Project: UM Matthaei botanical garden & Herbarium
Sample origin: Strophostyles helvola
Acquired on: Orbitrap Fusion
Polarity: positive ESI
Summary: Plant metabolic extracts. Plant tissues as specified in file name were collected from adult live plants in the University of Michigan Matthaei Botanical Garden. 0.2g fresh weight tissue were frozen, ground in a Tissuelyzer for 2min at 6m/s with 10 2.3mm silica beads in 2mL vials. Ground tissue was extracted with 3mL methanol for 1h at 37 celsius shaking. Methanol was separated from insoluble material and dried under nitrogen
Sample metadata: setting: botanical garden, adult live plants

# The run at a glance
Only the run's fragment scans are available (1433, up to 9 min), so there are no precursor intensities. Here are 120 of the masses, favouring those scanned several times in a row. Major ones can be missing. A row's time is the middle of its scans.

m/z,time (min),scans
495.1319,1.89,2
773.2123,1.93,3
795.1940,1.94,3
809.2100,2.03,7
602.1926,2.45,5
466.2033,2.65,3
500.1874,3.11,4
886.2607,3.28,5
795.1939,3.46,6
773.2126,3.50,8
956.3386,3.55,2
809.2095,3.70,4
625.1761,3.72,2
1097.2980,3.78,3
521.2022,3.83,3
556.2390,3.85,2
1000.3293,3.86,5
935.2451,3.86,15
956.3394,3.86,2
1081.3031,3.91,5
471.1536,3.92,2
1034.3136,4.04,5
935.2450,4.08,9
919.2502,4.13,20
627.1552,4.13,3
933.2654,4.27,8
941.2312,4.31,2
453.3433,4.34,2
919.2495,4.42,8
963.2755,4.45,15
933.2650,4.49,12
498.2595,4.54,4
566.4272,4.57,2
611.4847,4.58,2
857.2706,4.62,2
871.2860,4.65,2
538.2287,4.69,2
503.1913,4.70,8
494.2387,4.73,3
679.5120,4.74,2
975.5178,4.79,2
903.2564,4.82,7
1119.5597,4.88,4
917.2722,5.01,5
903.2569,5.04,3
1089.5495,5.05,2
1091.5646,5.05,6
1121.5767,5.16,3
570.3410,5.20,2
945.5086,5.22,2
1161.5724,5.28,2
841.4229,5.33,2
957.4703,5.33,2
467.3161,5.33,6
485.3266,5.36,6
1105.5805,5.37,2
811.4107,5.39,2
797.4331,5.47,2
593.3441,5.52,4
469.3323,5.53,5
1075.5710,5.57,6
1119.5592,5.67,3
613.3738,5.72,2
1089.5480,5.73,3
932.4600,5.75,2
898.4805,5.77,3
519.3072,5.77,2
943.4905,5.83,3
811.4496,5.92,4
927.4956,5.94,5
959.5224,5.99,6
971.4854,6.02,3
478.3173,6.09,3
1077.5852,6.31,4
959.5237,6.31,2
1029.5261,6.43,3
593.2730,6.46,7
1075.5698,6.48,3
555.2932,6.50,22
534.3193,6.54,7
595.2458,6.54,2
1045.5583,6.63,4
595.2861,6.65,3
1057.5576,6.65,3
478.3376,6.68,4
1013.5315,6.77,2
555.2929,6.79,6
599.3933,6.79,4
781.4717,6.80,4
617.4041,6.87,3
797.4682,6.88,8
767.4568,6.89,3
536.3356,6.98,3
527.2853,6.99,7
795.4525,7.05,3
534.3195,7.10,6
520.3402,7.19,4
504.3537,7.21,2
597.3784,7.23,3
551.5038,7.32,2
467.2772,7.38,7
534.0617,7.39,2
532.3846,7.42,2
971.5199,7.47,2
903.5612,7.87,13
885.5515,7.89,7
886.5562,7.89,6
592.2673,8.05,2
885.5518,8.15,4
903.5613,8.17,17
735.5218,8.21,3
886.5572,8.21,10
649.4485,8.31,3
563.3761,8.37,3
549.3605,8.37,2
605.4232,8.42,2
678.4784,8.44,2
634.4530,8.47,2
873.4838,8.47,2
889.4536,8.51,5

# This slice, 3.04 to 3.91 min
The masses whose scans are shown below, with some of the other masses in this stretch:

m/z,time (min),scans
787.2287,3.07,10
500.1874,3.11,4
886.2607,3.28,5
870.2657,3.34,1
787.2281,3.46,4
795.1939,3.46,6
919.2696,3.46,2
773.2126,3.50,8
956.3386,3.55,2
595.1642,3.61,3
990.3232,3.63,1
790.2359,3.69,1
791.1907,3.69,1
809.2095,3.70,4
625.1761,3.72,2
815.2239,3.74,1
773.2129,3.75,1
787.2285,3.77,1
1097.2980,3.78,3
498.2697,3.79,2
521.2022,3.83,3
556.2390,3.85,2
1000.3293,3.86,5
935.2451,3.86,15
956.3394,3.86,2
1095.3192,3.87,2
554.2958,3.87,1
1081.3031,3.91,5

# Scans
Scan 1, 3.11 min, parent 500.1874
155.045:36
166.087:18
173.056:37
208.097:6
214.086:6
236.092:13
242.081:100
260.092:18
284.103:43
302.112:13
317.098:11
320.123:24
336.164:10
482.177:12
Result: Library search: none. No confident formula. Neutral losses: H2O to 482.177. By mass alone: 173.056 C6H9N2O4+, 166.087 C9H12NO2+, 155.045 C6H7N2O3+.

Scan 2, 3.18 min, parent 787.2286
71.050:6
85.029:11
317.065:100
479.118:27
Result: C34H43O21+; most likely C34H42O21 as [M+H]+. No structure assigned. Estimated probability 0.99. Likely class: Flavonoids.
Structure candidates for C34H42O21 [M+H]+, most likely first: COc1cc(-c2oc3cc(OC4OC(CO)C(O)C(O)C4O)cc(O)c3c(=O)c2OC2OC(COC3OC(C)C(O)C(O)C3O)C(O)C(O)C2O)ccc1O, p=0.12 | COc1cc(-c2oc3cc(OC4OC(CO)C(O)C(O)C4O)cc(O)c3c(=O)c2OC2OC(CO)C(O)C(O)C2OC2OC(C)C(O)C(O)C2O)ccc1O, p=0.06 | COc1cc(-c2oc3cc(OC4OC(COC5OC(C)C(O)C(O)C5O)C(O)C(O)C4O)cc(O)c3c(=O)c2OC2OC(CO)C(O)C(O)C2O)ccc1O, p=0.05 | COc1ccc(-c2oc3cc(OC4OC(CO)C(O)C(O)C4O)cc(O)c3c(=O)c2OC2OC(COC3OC(C)C(O)C(O)C3O)C(O)C(O)C2O)cc1O, p=0.05 | not listed, p=0.72
Assigned peaks: 71.050: C4H7O+ | 85.029: C4H5O2+ | 317.065: C16H13O7+ | 479.118: C22H23O12+

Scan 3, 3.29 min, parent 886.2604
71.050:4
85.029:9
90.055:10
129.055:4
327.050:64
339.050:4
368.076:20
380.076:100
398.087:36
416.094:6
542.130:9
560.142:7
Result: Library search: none. No confident formula. By mass alone: 90.055 C3H8NO2+, 85.029 C4H5O2+.

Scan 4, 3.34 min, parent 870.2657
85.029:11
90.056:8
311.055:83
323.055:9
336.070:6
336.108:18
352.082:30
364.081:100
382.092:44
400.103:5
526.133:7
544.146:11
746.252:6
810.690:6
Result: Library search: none. No confident formula. By mass alone: 90.056 C3H8NO2+, 85.029 C4H5O2+.

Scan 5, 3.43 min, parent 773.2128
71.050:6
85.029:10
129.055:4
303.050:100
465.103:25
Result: C33H41O21+; most likely C33H40O21 as [M+H]+. No structure assigned. Estimated probability 1.00. Likely class: Flavonoids.
Structure candidates for C33H40O21 [M+H]+, most likely first: CC1OC(OC2C(Oc3c(-c4ccc(O)c(O)c4)oc4cc(OC5OC(CO)C(O)C(O)C5O)cc(O)c4c3=O)OC(CO)C(O)C2O)C(O)C(O)C1O, p=0.08 | CC1OC(OCC2OC(Oc3c(-c4ccc(O)cc4)oc4cc(O)c(OC5OC(CO)C(O)C(O)C5O)c(O)c4c3=O)C(O)C(O)C2O)C(O)C(O)C1O, p=0.04 | CC1OC(OCC2OC(Oc3cc(O)c4c(=O)c(OC5OC(CO)C(O)C(O)C5O)c(-c5ccc(O)c(O)c5)oc4c3)C(O)C(O)C2O)C(O)C(O)C1O, p=0.03 | not listed, p=0.85
Assigned peaks: 71.050: C4H7O+ | 85.029: C4H5O2+ | 129.055: C6H9O3+ | 303.050: C15H11O7+ | 465.103: C21H21O12+

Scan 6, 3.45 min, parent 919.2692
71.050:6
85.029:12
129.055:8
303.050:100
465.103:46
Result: C39H51O25+; most likely C39H50O25 as [M+H]+. No structure assigned. Estimated probability 0.99. Likely class: Flavonoids.
Structure candidates for C39H50O25 [M+H]+, most likely first: CC1OC(OCC2OC(Oc3c(-c4ccc(O)c(O)c4)oc4cc(OC5OC(CO)C(O)C(O)C5O)cc(O)c4c3=O)C(OC3OC(C)C(O)C(O)C3O)C(O)C2O)C(O)C(O)C1O, p=0.24 | Quercetin 3-(glucosyl-(1->4)-rhamnoside) 7-rutinoside, CC1OC(OCC2OC(Oc3cc(O)c4c(=O)c(OC5OC(C)C(OC6OC(CO)C(O)C(O)C6O)C(O)C5O)c(-c5ccc(O)c(O)c5)oc4c3)C(O)C(O)C2O)C(O)C(O)C1O, p=0.14 | CC1OC(OCC2OC(OC3C(Oc4c(-c5ccc(O)c(O)c5)oc5cc(OC6OC(C)C(O)C(O)C6O)cc(O)c5c4=O)OC(CO)C(O)C3O)C(O)C(O)C2O)C(O)C(O)C1O, p=0.06 | not listed, p=0.56
Assigned peaks: 71.050: C4H7O+ | 85.029: C4H5O2+ | 129.055: C6H9O3+ | 303.050: C15H11O7+ | 465.103: C21H21O12+

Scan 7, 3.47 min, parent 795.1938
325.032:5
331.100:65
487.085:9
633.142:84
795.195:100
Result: Elutes with scan 5, and together they fit one molecule, C33H40O21, as [M+H]+ there and [M+Na]+ here. The ion is then C33H40NaO21+.
Structure candidates for C33H40O21 [M+Na]+, most likely first: quercetin 3-rutinoside-7-galactoside, CC1OC(OCC2OC(Oc3c(-c4ccc(O)c(O)c4)oc4cc(OC5OC(CO)C(O)C(O)C5O)cc(O)c4c3=O)C(O)C(O)C2O)C(O)C(O)C1O, p=0.15 | CC1OC(Oc2cc(O)c3c(=O)c(OC4OC(CO)C(O)C(O)C4O)c(-c4ccc(O)c(O)c4)oc3c2)C(O)C(O)C1OC1OC(CO)C(O)C(O)C1O, p=0.06 | not listed, p=0.79
Assigned peaks: 325.032: C15H10NaO7+ | 331.100: C12H20NaO9+ | 487.085: C21H20NaO12+ | 633.142: C27H30NaO16+ | 795.195: precursor

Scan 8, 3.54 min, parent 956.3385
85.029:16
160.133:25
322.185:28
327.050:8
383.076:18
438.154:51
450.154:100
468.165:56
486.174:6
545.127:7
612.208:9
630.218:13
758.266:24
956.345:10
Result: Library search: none. No confident formula. By mass alone: 160.133 C8H18NO2+, 85.029 C4H5O2+.

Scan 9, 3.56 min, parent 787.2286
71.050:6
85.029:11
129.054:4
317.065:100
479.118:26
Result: C34H43O21+; most likely C34H42O21 as [M+H]+. No structure assigned. Estimated probability 0.99. Likely class: Flavonoids.
Structure candidates for C34H42O21 [M+H]+, most likely first: COc1cc(-c2oc3cc(OC4OC(CO)C(O)C(O)C4O)cc(O)c3c(=O)c2OC2OC(COC3OC(C)C(O)C(O)C3O)C(O)C(O)C2O)ccc1O, p=0.12 | COc1cc(-c2oc3cc(OC4OC(CO)C(O)C(O)C4O)cc(O)c3c(=O)c2OC2OC(CO)C(O)C(O)C2OC2OC(C)C(O)C(O)C2O)ccc1O, p=0.06 | COc1cc(-c2oc3cc(OC4OC(COC5OC(C)C(O)C(O)C5O)C(O)C(O)C4O)cc(O)c3c(=O)c2OC2OC(CO)C(O)C(O)C2O)ccc1O, p=0.05 | COc1ccc(-c2oc3cc(OC4OC(CO)C(O)C(O)C4O)cc(O)c3c(=O)c2OC2OC(COC3OC(C)C(O)C(O)C3O)C(O)C(O)C2O)cc1O, p=0.05 | not listed, p=0.72
Assigned peaks: 71.050: C4H7O+ | 85.029: C4H5O2+ | 129.054: C6H9O3+ | 317.065: C16H13O7+ | 479.118: C22H23O12+

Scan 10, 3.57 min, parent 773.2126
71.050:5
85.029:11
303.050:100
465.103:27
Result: C33H41O21+; most likely C33H40O21 as [M+H]+. No structure assigned. Estimated probability 1.00. Likely class: Flavonoids.
Structure candidates for C33H40O21 [M+H]+, most likely first: CC1OC(OC2C(Oc3c(-c4ccc(O)c(O)c4)oc4cc(OC5OC(CO)C(O)C(O)C5O)cc(O)c4c3=O)OC(CO)C(O)C2O)C(O)C(O)C1O, p=0.08 | CC1OC(OCC2OC(Oc3c(-c4ccc(O)cc4)oc4cc(O)c(OC5OC(CO)C(O)C(O)C5O)c(O)c4c3=O)C(O)C(O)C2O)C(O)C(O)C1O, p=0.04 | CC1OC(OCC2OC(Oc3cc(O)c4c(=O)c(OC5OC(CO)C(O)C(O)C5O)c(-c5ccc(O)c(O)c5)oc4c3)C(O)C(O)C2O)C(O)C(O)C1O, p=0.03 | not listed, p=0.85
Assigned peaks: 71.050: C4H7O+ | 85.029: C4H5O2+ | 303.050: C15H11O7+ | 465.103: C21H21O12+

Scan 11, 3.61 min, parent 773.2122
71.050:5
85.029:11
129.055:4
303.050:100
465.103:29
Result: C33H41O21+; most likely C33H40O21 as [M+H]+. No structure assigned. Estimated probability 1.00. Likely class: Flavonoids.
Structure candidates for C33H40O21 [M+H]+, most likely first: CC1OC(OC2C(Oc3c(-c4ccc(O)c(O)c4)oc4cc(OC5OC(CO)C(O)C(O)C5O)cc(O)c4c3=O)OC(CO)C(O)C2O)C(O)C(O)C1O, p=0.08 | CC1OC(OCC2OC(Oc3c(-c4ccc(O)cc4)oc4cc(O)c(OC5OC(CO)C(O)C(O)C5O)c(O)c4c3=O)C(O)C(O)C2O)C(O)C(O)C1O, p=0.04 | CC1OC(OCC2OC(Oc3cc(O)c4c(=O)c(OC5OC(CO)C(O)C(O)C5O)c(-c5ccc(O)c(O)c5)oc4c3)C(O)C(O)C2O)C(O)C(O)C1O, p=0.03 | not listed, p=0.85
Assigned peaks: 71.050: C4H7O+ | 85.029: C4H5O2+ | 129.055: C6H9O3+ | 303.050: C15H11O7+ | 465.103: C21H21O12+

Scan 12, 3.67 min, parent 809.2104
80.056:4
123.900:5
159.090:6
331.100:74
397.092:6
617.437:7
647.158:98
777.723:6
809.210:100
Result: C34H42NaO21+; most likely C34H42O21 as [M+Na]+. No structure assigned. Estimated probability 0.74. Likely class: Flavonoids.
Structure candidates for C34H42O21 [M+Na]+, most likely first: COc1ccc(-c2oc3cc(OC4OC(CO)C(O)C(O)C4O)cc(O)c3c(=O)c2OC2OC(COC3OC(C)C(O)C(O)C3O)C(O)C(O)C2O)cc1O, p=0.23 | COc1cc(-c2oc3cc(OC4OC(COC5OC(C)C(O)C(O)C5O)C(O)C(O)C4O)cc(O)c3c(=O)c2OC2OC(CO)C(O)C(O)C2O)ccc1O, p=0.10 | not listed, p=0.67
Assigned peaks: 331.100: C12H20NaO9+ | 397.092: C21H17O8+ | 647.158: C28H32NaO16+ | 809.210: precursor

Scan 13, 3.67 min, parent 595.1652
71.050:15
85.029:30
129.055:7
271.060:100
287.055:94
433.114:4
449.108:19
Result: Composition C27H31O15+; not identified further. Estimated probability 1.00. Likely class: Flavonoids.
Assigned peaks: 71.050: C4H7O+ | 85.029: C4H5O2+ | 129.055: C6H9O3+ | 271.060: C15H11O5+ | 287.055: C15H11O6+ | 433.114: C21H21O10+ | 449.108: C21H21O11+

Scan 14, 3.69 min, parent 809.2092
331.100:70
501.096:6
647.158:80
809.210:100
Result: Tentatively COc1ccc(-c2oc3cc(OC4OC(CO)C(O)C(O)C4O)cc(O)c3c(=O)c2OC2OC(COC3OC(C)C(O)C(O)C3O)C(O)C(O)C2O)cc1O or a related isomer (C34H42O21, [M+Na]+). Estimated probability 0.52. Likely class: Flavonoids.
Structure candidates for C34H42O21 [M+Na]+, most likely first: COc1ccc(-c2oc3cc(OC4OC(CO)C(O)C(O)C4O)cc(O)c3c(=O)c2OC2OC(COC3OC(C)C(O)C(O)C3O)C(O)C(O)C2O)cc1O, p=0.25 | COc1cc(-c2oc3cc(OC4OC(CO)C(O)C(O)C4O)cc(O)c3c(=O)c2OC2OC(COC3OC(C)C(O)C(O)C3O)C(O)C(O)C2O)ccc1O, p=0.15 | COc1cc(-c2oc3cc(OC4OC(COC5OC(C)C(O)C(O)C5O)C(O)C(O)C4O)cc(O)c3c(=O)c2OC2OC(CO)C(O)C(O)C2O)ccc1O, p=0.11 | not listed, p=0.49
Assigned peaks: 331.100: C12H20NaO9+ | 647.158: C28H32NaO16+ | 809.210: precursor

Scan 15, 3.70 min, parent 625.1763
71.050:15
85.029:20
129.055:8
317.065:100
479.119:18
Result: Composition C28H33O16+; not identified further. Estimated probability 1.00. Likely class: Flavonoids.
Assigned peaks: 71.050: C4H7O+ | 85.029: C4H5O2+ | 129.055: C6H9O3+ | 317.065: C16H13O7+ | 479.119: C22H23O12+

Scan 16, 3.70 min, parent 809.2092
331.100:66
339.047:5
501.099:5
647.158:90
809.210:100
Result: Tentatively COc1ccc(-c2oc3cc(OC4OC(CO)C(O)C(O)C4O)cc(O)c3c(=O)c2OC2OC(COC3OC(C)C(O)C(O)C3O)C(O)C(O)C2O)cc1O or a related isomer (C34H42O21, [M+Na]+). Estimated probability 0.52. Likely class: Flavonoids.
Structure candidates for C34H42O21 [M+Na]+, most likely first: COc1ccc(-c2oc3cc(OC4OC(CO)C(O)C(O)C4O)cc(O)c3c(=O)c2OC2OC(COC3OC(C)C(O)C(O)C3O)C(O)C(O)C2O)cc1O, p=0.25 | COc1cc(-c2oc3cc(OC4OC(CO)C(O)C(O)C4O)cc(O)c3c(=O)c2OC2OC(COC3OC(C)C(O)C(O)C3O)C(O)C(O)C2O)ccc1O, p=0.15 | COc1cc(-c2oc3cc(OC4OC(COC5OC(C)C(O)C(O)C5O)C(O)C(O)C4O)cc(O)c3c(=O)c2OC2OC(CO)C(O)C(O)C2O)ccc1O, p=0.11 | not listed, p=0.49
Assigned peaks: 331.100: C12H20NaO9+ | 339.047: C16H12NaO7+ | 501.099: C22H22NaO12+ | 647.158: C28H32NaO16+ | 809.210: precursor

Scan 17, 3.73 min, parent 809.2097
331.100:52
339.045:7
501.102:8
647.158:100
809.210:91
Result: Tentatively COc1ccc(-c2oc3cc(OC4OC(CO)C(O)C(O)C4O)cc(O)c3c(=O)c2OC2OC(COC3OC(C)C(O)C(O)C3O)C(O)C(O)C2O)cc1O or a related isomer (C34H42O21, [M+Na]+). Estimated probability 0.52. Likely class: Flavonoids.
Structure candidates for C34H42O21 [M+Na]+, most likely first: COc1ccc(-c2oc3cc(OC4OC(CO)C(O)C(O)C4O)cc(O)c3c(=O)c2OC2OC(COC3OC(C)C(O)C(O)C3O)C(O)C(O)C2O)cc1O, p=0.25 | COc1cc(-c2oc3cc(OC4OC(CO)C(O)C(O)C4O)cc(O)c3c(=O)c2OC2OC(COC3OC(C)C(O)C(O)C3O)C(O)C(O)C2O)ccc1O, p=0.15 | COc1cc(-c2oc3cc(OC4OC(COC5OC(C)C(O)C(O)C5O)C(O)C(O)C4O)cc(O)c3c(=O)c2OC2OC(CO)C(O)C(O)C2O)ccc1O, p=0.11 | not listed, p=0.49
Assigned peaks: 331.100: C12H20NaO9+ | 647.158: C28H32NaO16+ | 809.210: precursor

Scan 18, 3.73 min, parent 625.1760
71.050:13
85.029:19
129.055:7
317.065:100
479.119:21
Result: Composition C28H33O16+; not identified further. Estimated probability 1.00. Likely class: Flavonoids.
Assigned peaks: 71.050: C4H7O+ | 85.029: C4H5O2+ | 129.055: C6H9O3+ | 317.065: C16H13O7+ | 479.119: C22H23O12+

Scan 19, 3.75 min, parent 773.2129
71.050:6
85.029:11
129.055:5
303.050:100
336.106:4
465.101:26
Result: C33H41O21+; most likely C33H40O21 as [M+H]+. No structure assigned. Estimated probability 0.99. Likely class: Flavonoids.
Structure candidates for C33H40O21 [M+H]+, most likely first: CC1OC(OC2C(Oc3c(-c4ccc(O)c(O)c4)oc4cc(OC5OC(CO)C(O)C(O)C5O)cc(O)c4c3=O)OC(CO)C(O)C2O)C(O)C(O)C1O, p=0.08 | CC1OC(OCC2OC(Oc3c(-c4ccc(O)cc4)oc4cc(O)c(OC5OC(CO)C(O)C(O)C5O)c(O)c4c3=O)C(O)C(O)C2O)C(O)C(O)C1O, p=0.04 | CC1OC(OCC2OC(Oc3cc(O)c4c(=O)c(OC5OC(CO)C(O)C(O)C5O)c(-c5ccc(O)c(O)c5)oc4c3)C(O)C(O)C2O)C(O)C(O)C1O, p=0.03 | not listed, p=0.85
Assigned peaks: 71.050: C4H7O+ | 85.029: C4H5O2+ | 129.055: C6H9O3+ | 303.050: C15H11O7+

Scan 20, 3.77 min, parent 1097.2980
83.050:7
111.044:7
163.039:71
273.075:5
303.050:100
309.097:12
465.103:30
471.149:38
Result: Composition C48H57O29+; not identified further. Estimated probability 0.99. Likely class: Flavonoids.
Assigned peaks: 83.050: C5H7O+ | 111.044: C6H7O2+ | 163.039: C9H7O3+ | 303.050: C15H11O7+ | 309.097: C15H17O7+ | 465.103: C21H21O12+ | 471.149: C21H27O12+

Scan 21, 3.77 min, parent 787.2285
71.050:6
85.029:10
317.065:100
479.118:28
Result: C34H43O21+; most likely C34H42O21 as [M+H]+. No structure assigned. Estimated probability 0.99. Likely class: Flavonoids.
Structure candidates for C34H42O21 [M+H]+, most likely first: COc1cc(-c2oc3cc(OC4OC(CO)C(O)C(O)C4O)cc(O)c3c(=O)c2OC2OC(COC3OC(C)C(O)C(O)C3O)C(O)C(O)C2O)ccc1O, p=0.12 | COc1cc(-c2oc3cc(OC4OC(CO)C(O)C(O)C4O)cc(O)c3c(=O)c2OC2OC(CO)C(O)C(O)C2OC2OC(C)C(O)C(O)C2O)ccc1O, p=0.06 | COc1cc(-c2oc3cc(OC4OC(COC5OC(C)C(O)C(O)C5O)C(O)C(O)C4O)cc(O)c3c(=O)c2OC2OC(CO)C(O)C(O)C2O)ccc1O, p=0.05 | COc1ccc(-c2oc3cc(OC4OC(CO)C(O)C(O)C4O)cc(O)c3c(=O)c2OC2OC(COC3OC(C)C(O)C(O)C3O)C(O)C(O)C2O)cc1O, p=0.05 | not listed, p=0.72
Assigned peaks: 71.050: C4H7O+ | 85.029: C4H5O2+ | 317.065: C16H13O7+ | 479.118: C22H23O12+

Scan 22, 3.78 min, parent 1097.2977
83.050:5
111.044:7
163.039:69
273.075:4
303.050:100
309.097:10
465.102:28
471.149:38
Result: Composition C48H57O29+; not identified further. Estimated probability 0.99. Likely class: Flavonoids.
Assigned peaks: 83.050: C5H7O+ | 111.044: C6H7O2+ | 163.039: C9H7O3+ | 303.050: C15H11O7+ | 309.097: C15H17O7+ | 465.102: C21H21O12+ | 471.149: C21H27O12+

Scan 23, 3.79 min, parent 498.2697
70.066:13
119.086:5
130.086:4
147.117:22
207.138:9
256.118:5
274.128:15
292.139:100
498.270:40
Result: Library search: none. Candidate ion formulas, none certain: C25H40NO9+, score 0.85. Assuming C25H40NO9+: fragment formulas: 292.139 C12H22NO7+, 274.128 C12H20NO6+, 256.118 C12H18NO5+, 207.138 C13H19O2+, 147.117 C11H15+, 119.086 C9H11+.

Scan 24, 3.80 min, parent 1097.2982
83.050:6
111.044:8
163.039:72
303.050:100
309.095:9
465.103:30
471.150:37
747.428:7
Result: C48H57O29+; most likely C48H56O29 as [M+H]+. No structure assigned. Estimated probability 0.92. Likely class: Flavonoids.
Assigned peaks: 83.050: C5H7O+ | 111.044: C6H7O2+ | 163.039: C9H7O3+ | 303.050: C15H11O7+ | 465.103: C21H21O12+ | 471.150: C21H27O12+

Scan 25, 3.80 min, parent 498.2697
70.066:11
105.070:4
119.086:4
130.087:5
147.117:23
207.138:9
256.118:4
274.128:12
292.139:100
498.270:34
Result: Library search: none. Candidate ion formulas, none certain: C25H40NO9+, score 0.84. Assuming C25H40NO9+: peaks explained: 292.139 C12H22NO7+, 274.128 C12H20NO6+, 256.118 C12H18NO5+, 207.138 C13H19O2+, 147.117 C11H15+, 119.086 C9H11+, 105.070 C8H9+.

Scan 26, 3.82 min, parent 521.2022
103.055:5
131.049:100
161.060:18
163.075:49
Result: Composition C26H33O11+; not identified further. Estimated probability 1.00.
Assigned peaks: 103.055: C8H7+ | 131.049: C9H7O+ | 161.060: C10H9O2+ | 163.075: C10H11O2+

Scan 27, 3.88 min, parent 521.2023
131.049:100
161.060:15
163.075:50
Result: Composition C26H33O11+; not identified further. Estimated probability 1.00.
Assigned peaks: 131.049: C9H7O+ | 161.060: C10H9O2+ | 163.075: C10H11O2+

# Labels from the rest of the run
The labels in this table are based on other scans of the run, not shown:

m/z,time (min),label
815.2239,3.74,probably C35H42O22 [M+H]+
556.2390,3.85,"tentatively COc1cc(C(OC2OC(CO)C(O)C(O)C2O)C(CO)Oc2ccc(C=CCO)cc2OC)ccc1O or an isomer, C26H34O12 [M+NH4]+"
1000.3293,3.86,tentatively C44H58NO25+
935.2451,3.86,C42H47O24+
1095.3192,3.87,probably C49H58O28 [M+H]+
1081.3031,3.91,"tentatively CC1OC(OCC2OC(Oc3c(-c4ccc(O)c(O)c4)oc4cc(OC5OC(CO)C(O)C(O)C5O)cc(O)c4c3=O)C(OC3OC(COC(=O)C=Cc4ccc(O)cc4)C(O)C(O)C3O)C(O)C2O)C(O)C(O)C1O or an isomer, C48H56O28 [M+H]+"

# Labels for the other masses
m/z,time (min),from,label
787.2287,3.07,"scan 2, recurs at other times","probably C34H42O21 [M+H]+ (perhaps background, or a peak's tail)"
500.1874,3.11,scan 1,unassigned
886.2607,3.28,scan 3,unassigned
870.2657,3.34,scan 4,unassigned
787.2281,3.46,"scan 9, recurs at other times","probably C34H42O21 [M+H]+ (perhaps background, or a peak's tail)"
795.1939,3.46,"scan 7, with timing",probably [M+Na]+ of the molecule that gives 773.2126 (C33H40O21)
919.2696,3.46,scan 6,probably C39H50O25 [M+H]+
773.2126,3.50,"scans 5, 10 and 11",probably C33H40O21 [M+H]+
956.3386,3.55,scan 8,unassigned
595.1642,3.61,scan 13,C27H31O15+
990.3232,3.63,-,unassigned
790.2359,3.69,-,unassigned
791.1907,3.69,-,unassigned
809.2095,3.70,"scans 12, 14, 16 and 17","tentatively COc1ccc(-c2oc3cc(OC4OC(CO)C(O)C(O)C4O)cc(O)c3c(=O)c2OC2OC(COC3OC(C)C(O)C(O)C3O)C(O)C(O)C2O)cc1O or an isomer, C34H42O21 [M+Na]+"
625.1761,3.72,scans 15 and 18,C28H33O16+
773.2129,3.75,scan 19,probably C33H40O21 [M+H]+
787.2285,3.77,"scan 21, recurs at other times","probably C34H42O21 [M+H]+ (perhaps background, or a peak's tail)"
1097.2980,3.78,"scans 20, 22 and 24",probably C48H56O29 [M+H]+
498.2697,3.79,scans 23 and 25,unassigned
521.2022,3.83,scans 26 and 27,C26H33O11+
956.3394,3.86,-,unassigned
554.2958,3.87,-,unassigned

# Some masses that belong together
- At 3.50 min, 2 masses probably come from one molecule, C33H40O21: 773.2126 [M+H]+ and 795.1939 [M+Na]+.